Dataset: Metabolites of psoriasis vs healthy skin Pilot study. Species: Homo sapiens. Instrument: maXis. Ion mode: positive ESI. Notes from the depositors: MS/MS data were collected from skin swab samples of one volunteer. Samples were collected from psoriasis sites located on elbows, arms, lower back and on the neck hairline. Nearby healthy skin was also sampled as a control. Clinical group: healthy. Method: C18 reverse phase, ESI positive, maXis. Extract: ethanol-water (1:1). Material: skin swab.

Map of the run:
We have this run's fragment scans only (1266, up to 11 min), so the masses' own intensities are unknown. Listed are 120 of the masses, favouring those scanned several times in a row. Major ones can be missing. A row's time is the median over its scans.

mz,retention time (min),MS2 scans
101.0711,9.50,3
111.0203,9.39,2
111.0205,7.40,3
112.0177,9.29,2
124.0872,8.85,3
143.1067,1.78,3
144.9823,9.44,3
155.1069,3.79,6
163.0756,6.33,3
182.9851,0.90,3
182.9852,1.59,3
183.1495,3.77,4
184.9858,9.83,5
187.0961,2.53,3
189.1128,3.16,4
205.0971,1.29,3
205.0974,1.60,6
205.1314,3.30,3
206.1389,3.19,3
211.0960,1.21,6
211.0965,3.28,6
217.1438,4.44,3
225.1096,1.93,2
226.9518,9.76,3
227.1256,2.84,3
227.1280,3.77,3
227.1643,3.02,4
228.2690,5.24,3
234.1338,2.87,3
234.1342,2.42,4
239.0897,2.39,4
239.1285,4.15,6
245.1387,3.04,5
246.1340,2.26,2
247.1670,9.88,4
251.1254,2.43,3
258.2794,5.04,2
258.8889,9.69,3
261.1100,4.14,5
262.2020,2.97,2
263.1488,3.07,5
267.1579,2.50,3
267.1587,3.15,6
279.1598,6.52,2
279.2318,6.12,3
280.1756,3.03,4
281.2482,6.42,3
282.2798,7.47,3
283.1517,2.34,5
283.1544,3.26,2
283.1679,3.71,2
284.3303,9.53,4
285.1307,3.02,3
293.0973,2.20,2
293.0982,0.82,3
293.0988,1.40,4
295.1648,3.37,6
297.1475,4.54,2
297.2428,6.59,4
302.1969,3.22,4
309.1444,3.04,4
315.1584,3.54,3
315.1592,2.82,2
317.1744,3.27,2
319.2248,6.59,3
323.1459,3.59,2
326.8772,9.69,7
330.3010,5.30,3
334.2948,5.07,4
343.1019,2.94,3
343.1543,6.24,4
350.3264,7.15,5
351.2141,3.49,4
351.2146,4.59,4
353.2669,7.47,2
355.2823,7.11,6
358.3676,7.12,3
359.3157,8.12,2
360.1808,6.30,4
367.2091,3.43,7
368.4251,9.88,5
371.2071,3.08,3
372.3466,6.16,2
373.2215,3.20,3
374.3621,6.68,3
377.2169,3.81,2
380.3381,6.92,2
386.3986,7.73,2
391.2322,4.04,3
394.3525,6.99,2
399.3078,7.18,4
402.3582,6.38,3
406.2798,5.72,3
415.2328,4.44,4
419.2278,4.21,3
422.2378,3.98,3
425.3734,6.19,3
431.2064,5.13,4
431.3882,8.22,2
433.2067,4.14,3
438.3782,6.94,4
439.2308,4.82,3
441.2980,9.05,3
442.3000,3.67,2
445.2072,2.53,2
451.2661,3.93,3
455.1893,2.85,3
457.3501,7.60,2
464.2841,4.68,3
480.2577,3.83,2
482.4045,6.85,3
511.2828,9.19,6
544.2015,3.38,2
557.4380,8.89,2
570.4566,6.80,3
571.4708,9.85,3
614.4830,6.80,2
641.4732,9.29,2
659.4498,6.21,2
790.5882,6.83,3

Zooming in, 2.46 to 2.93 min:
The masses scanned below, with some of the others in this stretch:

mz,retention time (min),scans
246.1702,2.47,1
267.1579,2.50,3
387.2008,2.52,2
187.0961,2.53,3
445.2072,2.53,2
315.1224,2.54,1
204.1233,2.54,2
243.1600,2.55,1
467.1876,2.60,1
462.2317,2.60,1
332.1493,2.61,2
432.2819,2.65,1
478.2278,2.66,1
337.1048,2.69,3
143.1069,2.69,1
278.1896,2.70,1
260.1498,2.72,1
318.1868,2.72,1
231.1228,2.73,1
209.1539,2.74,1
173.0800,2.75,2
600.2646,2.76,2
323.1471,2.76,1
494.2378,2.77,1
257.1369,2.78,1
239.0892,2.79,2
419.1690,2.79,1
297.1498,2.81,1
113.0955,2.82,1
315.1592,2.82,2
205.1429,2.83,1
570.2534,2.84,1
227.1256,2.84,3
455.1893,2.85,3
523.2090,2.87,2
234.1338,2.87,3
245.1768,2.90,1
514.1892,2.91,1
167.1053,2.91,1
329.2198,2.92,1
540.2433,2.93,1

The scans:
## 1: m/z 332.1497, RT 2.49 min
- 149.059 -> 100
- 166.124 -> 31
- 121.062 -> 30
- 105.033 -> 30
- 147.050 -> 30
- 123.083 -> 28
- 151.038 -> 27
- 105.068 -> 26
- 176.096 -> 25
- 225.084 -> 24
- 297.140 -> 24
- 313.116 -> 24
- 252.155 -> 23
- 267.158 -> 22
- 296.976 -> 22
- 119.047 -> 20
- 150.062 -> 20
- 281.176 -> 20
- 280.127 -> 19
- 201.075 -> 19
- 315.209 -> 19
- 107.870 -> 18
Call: The ion is C18H22NO5+. Some main peaks are unassigned, so the spectrum may be mixed.

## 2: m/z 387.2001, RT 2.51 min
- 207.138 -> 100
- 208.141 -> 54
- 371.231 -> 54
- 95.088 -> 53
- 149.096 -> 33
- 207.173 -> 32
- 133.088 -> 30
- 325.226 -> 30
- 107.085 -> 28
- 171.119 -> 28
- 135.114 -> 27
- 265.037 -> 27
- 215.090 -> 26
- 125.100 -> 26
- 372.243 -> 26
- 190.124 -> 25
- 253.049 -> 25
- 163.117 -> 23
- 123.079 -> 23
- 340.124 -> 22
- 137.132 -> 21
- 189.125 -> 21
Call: Ion formula probably C19H31O8+. A better scan would help confirm this. Some main peaks are unassigned, so the spectrum may be mixed.

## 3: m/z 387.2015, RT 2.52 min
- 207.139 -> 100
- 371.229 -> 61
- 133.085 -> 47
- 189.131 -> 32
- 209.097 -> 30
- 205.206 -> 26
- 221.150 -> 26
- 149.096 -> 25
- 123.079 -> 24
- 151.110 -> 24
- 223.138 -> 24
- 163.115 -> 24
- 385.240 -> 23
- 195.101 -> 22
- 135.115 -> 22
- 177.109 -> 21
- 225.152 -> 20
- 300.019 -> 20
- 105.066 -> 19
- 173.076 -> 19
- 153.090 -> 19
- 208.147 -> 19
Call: Ion C19H31O8+, likely [M+H]+ of C19H30O8; structure open. Some main peaks are unassigned, so the spectrum may be mixed.

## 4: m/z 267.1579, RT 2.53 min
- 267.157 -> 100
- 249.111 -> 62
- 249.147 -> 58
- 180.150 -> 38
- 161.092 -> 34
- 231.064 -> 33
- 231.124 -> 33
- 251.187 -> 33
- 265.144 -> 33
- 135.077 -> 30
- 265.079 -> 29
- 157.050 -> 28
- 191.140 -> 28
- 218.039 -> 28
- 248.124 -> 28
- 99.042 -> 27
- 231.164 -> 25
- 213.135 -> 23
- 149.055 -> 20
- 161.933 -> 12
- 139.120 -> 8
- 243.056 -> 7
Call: Losses from the precursor: H2O to 249.147.

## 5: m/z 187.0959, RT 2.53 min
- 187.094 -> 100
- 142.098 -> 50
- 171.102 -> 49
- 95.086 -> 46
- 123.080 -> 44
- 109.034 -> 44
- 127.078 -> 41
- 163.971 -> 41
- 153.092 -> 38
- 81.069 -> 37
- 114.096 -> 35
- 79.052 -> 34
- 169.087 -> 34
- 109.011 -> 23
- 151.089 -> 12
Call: Losses from the precursor: CH2O2 + H2O to 123.080. By mass alone: 171.102 C9H15O3+, 142.098 C6H12N3O+, 95.086 C7H11+.

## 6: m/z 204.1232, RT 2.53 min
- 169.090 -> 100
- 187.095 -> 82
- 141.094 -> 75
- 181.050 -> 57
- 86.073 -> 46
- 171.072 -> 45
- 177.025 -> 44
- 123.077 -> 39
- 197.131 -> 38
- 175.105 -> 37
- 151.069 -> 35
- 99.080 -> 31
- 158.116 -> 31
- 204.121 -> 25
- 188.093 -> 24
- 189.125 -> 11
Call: The ion is C9H18NO4+.

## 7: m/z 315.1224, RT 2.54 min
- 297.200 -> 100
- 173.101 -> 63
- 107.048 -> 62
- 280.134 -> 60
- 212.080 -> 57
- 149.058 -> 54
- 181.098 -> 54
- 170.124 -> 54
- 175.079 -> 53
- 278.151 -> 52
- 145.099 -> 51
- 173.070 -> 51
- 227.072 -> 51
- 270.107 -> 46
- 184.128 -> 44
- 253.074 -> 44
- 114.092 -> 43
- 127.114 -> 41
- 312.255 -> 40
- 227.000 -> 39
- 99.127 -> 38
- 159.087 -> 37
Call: Ion formula probably C18H19O5+. A better scan would help confirm this. Some main peaks are unassigned, so the spectrum may be mixed.

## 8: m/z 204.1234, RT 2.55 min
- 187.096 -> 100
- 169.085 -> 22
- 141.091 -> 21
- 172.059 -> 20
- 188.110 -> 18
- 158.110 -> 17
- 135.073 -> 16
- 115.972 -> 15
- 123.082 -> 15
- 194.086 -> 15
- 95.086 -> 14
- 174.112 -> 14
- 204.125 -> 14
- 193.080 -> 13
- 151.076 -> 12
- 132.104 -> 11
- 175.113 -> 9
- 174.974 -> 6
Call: The ion is C9H18NO4+. Confidence 0.99.
Peak assignments: 95.086: C7H11+; 141.091: C8H13O2+ (CH5NO2 lost); 169.085: C9H13O3+ (H2O + NH3 lost); 174.112: C8H16NO3+ (CH2O lost); 187.096: C9H15O4+ (NH3 lost); 204.125: C9H18NO4+ (precursor)

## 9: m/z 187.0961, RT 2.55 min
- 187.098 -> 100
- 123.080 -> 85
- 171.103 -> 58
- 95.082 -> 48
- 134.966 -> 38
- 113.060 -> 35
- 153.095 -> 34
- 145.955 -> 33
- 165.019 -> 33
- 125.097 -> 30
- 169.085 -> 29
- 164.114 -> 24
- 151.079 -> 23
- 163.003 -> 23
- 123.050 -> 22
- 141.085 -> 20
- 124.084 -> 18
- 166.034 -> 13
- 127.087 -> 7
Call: Ion formula probably C9H15O4+.

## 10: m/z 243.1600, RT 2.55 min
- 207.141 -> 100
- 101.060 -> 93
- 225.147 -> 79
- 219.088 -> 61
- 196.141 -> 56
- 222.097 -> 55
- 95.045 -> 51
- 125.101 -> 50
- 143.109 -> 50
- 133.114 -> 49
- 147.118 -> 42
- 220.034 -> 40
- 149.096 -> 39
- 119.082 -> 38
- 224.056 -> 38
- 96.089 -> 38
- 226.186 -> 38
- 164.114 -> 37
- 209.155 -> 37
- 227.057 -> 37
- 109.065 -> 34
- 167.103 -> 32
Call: Ion formula probably C13H23O4+. This ion alone may not settle the call. Some main peaks are unassigned, so the spectrum may be mixed.

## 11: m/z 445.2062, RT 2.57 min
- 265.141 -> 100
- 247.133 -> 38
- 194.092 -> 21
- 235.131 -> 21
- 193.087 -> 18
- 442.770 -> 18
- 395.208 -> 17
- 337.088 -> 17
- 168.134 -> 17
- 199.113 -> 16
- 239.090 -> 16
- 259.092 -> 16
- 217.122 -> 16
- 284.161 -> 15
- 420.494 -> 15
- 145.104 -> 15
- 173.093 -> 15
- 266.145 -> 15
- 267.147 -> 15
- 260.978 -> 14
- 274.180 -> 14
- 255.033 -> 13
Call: Ion formula probably C21H33O10+.

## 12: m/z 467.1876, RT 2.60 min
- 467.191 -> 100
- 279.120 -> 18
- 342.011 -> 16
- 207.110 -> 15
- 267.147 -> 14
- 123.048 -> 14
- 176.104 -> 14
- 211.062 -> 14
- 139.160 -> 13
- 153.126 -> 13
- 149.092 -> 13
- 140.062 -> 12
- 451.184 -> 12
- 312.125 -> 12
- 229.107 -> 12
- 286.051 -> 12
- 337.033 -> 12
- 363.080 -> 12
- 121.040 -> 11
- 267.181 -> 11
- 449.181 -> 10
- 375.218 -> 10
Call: Ion formula probably C21H32NaO10+. This ion alone may not settle the call.

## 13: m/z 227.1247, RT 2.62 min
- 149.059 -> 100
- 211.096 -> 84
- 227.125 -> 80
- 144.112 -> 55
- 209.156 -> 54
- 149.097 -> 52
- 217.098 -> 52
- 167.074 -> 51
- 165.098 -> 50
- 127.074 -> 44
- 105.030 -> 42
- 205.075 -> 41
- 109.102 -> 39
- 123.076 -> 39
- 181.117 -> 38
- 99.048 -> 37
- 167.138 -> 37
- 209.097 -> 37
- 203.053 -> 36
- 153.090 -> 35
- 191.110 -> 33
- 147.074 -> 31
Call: No annotation.

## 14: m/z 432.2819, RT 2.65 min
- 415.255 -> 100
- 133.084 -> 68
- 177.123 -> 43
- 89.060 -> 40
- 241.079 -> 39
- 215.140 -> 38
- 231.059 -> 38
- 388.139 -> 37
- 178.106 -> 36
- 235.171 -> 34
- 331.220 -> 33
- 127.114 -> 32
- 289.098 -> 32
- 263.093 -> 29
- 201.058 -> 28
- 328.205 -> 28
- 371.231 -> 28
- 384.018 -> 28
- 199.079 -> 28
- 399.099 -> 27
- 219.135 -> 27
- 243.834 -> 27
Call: Losses from the precursor: NH3 to 415.255. By mass alone: 89.060 C4H9O2+.

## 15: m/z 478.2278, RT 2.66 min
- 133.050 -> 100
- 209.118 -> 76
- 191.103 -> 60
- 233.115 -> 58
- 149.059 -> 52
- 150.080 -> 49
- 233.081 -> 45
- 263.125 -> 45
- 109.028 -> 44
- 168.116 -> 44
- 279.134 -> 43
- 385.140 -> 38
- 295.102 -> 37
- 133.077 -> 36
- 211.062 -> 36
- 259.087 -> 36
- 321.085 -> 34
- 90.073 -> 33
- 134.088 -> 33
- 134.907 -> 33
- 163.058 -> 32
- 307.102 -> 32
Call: The ion is C21H36NO11+. A better scan would help confirm this.

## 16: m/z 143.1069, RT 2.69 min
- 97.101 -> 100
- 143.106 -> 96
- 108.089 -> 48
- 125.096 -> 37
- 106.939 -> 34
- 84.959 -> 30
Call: Ion C8H15O2+, likely [M+H]+ of C8H14O2; structure open. Confidence 0.84.
Possible structures for C8H14O2 [M+H]+ (probability): CCCC1CCCC(=O)O1 (0.32); 3-methyl-5-propan-2-yloxolan-2-one, CC1CC(C(C)C)OC1=O (0.06); other (0.62)
Peak assignments: 97.101: C7H13+ (CH2O2 lost); 125.096: C8H13O+ (H2O lost); 143.106: C8H15O2+ (precursor)

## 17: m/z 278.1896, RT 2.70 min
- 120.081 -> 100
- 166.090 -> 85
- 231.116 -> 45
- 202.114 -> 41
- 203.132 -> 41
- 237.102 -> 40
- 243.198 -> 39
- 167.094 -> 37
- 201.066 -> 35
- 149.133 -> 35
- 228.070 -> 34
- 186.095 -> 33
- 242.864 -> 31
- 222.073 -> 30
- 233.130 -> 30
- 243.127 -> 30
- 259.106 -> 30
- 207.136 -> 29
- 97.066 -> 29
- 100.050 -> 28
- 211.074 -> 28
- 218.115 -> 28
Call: By mass alone: 149.133 C11H17+, 120.081 C8H10N+.

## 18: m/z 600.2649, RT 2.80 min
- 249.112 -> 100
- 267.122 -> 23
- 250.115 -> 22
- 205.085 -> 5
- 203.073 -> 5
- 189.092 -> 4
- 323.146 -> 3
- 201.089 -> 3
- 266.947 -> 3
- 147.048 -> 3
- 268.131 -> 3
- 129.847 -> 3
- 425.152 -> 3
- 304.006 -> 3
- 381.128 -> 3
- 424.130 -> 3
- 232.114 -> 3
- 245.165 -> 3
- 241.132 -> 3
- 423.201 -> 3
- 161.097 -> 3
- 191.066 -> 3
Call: [M+NH4]+ of C28H38O13; a weak lead is Lyoniresinol 9'-glucoside, COc1cc(C2c3c(cc(OC)c(O)c3OC)CC(CO)C2COC2OC(CO)C(O)C(O)C2O)cc(OC)c1O or something close to it. Confidence 0.54. Class: Lignan glycosides.
Peak assignments: 249.112: C14H17O4+; 267.122: C14H19O5+

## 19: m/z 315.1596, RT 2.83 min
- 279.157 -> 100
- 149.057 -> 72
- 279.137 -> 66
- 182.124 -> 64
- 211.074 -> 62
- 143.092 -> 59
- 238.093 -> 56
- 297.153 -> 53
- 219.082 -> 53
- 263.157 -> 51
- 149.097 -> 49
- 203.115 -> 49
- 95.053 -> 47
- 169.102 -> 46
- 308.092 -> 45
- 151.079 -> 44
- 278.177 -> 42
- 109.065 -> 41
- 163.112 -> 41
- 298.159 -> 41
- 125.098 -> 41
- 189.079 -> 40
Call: Ion C19H23O4+, likely [M+H]+ of C19H22O4; structure open. Some main peaks are unassigned, so the spectrum may be mixed.

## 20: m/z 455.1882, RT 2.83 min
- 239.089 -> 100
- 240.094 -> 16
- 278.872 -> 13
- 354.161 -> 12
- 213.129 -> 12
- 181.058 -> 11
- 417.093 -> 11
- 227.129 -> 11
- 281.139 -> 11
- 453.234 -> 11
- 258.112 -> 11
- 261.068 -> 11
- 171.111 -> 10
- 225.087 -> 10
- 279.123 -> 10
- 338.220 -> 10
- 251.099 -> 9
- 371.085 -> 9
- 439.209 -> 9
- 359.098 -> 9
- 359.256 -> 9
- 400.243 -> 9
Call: Ion formula probably C20H32NaO10+. A better scan would help confirm this.

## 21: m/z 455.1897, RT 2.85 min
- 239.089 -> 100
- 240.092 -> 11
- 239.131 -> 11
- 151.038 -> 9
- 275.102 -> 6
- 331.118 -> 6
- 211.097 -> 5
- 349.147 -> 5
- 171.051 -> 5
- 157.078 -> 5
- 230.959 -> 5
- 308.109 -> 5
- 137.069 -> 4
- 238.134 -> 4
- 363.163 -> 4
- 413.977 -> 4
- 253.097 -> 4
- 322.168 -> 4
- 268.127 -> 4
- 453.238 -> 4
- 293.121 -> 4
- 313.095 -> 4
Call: Ion formula probably C20H32NaO10+. Confidence 0.76.
Peak assignments: 151.038: C8H7O3+; 211.097: C11H15O4+; 239.089: C10H16NaO5+; 331.118: C18H19O6+; 349.147: C13H26NaO9+; 363.163: C14H28NaO9+ (C6H4O lost)

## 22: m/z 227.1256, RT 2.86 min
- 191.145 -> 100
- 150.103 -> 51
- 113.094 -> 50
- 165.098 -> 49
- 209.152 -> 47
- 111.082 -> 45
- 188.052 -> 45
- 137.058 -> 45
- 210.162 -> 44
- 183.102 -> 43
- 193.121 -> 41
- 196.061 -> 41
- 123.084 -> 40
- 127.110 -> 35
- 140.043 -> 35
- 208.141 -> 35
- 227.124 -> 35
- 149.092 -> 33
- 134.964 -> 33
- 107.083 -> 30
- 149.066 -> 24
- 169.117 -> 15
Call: Ion formula probably C10H20NaO4+. This ion alone may not settle the call. Some main peaks are unassigned, so the spectrum may be mixed.

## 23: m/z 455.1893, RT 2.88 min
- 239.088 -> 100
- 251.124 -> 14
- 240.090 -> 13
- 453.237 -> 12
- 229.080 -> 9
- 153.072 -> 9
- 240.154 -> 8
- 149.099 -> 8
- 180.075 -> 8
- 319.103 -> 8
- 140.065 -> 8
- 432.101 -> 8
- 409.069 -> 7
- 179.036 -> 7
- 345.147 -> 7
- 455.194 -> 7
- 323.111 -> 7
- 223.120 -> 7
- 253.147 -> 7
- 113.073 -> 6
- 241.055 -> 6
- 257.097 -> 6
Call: Ion formula probably C20H32NaO10+. A better scan would help confirm this. Confidence 0.74.
Peak assignments: 239.088: C10H16NaO5+; 241.055: C7H13O9+; 319.103: C13H19O9+; 323.111: C14H20NaO7+; 455.194: C20H32NaO10+ (precursor)

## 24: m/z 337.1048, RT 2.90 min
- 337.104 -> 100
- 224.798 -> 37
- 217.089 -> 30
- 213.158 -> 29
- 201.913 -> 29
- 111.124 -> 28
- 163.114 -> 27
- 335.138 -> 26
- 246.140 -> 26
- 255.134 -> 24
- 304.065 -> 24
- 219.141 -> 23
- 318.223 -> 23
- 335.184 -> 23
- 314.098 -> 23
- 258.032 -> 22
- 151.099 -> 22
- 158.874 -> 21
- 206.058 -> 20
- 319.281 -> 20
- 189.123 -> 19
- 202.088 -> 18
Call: Ion formula probably C18H18NaO5+. This ion alone may not settle the call. Some main peaks are unassigned, so the spectrum may be mixed.

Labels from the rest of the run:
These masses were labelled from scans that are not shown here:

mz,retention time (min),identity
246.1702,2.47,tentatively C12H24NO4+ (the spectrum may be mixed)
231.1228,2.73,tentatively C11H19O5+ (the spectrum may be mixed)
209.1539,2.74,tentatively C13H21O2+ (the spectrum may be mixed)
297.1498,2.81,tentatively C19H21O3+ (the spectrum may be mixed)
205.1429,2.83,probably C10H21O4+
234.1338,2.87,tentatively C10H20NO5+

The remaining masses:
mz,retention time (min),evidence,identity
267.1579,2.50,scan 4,unknown
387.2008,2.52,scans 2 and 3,probably C19H30O8 [M+H]+ (the spectrum may be mixed)
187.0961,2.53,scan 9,tentatively C9H15O4+
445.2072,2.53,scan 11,tentatively C21H33O10+
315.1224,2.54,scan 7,tentatively C18H19O5+ (the spectrum may be mixed)
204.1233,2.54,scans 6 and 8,probably C9H18NO4+
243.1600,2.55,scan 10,tentatively C13H23O4+ (the spectrum may be mixed)
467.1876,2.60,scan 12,tentatively C21H32NaO10+
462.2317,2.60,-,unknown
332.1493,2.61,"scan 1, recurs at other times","probably C18H22NO5+ (the spectrum may be mixed) (perhaps background, or a peak's tail)"
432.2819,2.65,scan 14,unknown
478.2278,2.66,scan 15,probably C21H36NO11+
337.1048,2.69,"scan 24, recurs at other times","tentatively C18H18NaO5+ (the spectrum may be mixed) (perhaps background, or a peak's tail)"
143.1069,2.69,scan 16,probably C8H14O2 [M+H]+
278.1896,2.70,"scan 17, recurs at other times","unknown (perhaps background, or a peak's tail)"
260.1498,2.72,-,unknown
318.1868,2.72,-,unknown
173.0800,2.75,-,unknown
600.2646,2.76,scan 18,"tentatively Lyoniresinol 9'-glucoside or an isomer, C28H38O13 [M+NH4]+"
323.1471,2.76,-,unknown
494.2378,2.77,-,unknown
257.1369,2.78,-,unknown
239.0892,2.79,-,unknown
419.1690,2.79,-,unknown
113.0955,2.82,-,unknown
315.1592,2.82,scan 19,probably C19H22O4 [M+H]+ (the spectrum may be mixed)
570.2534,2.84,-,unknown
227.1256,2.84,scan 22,tentatively C10H20NaO4+ (the spectrum may be mixed)
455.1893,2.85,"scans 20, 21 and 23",tentatively C20H32NaO10+
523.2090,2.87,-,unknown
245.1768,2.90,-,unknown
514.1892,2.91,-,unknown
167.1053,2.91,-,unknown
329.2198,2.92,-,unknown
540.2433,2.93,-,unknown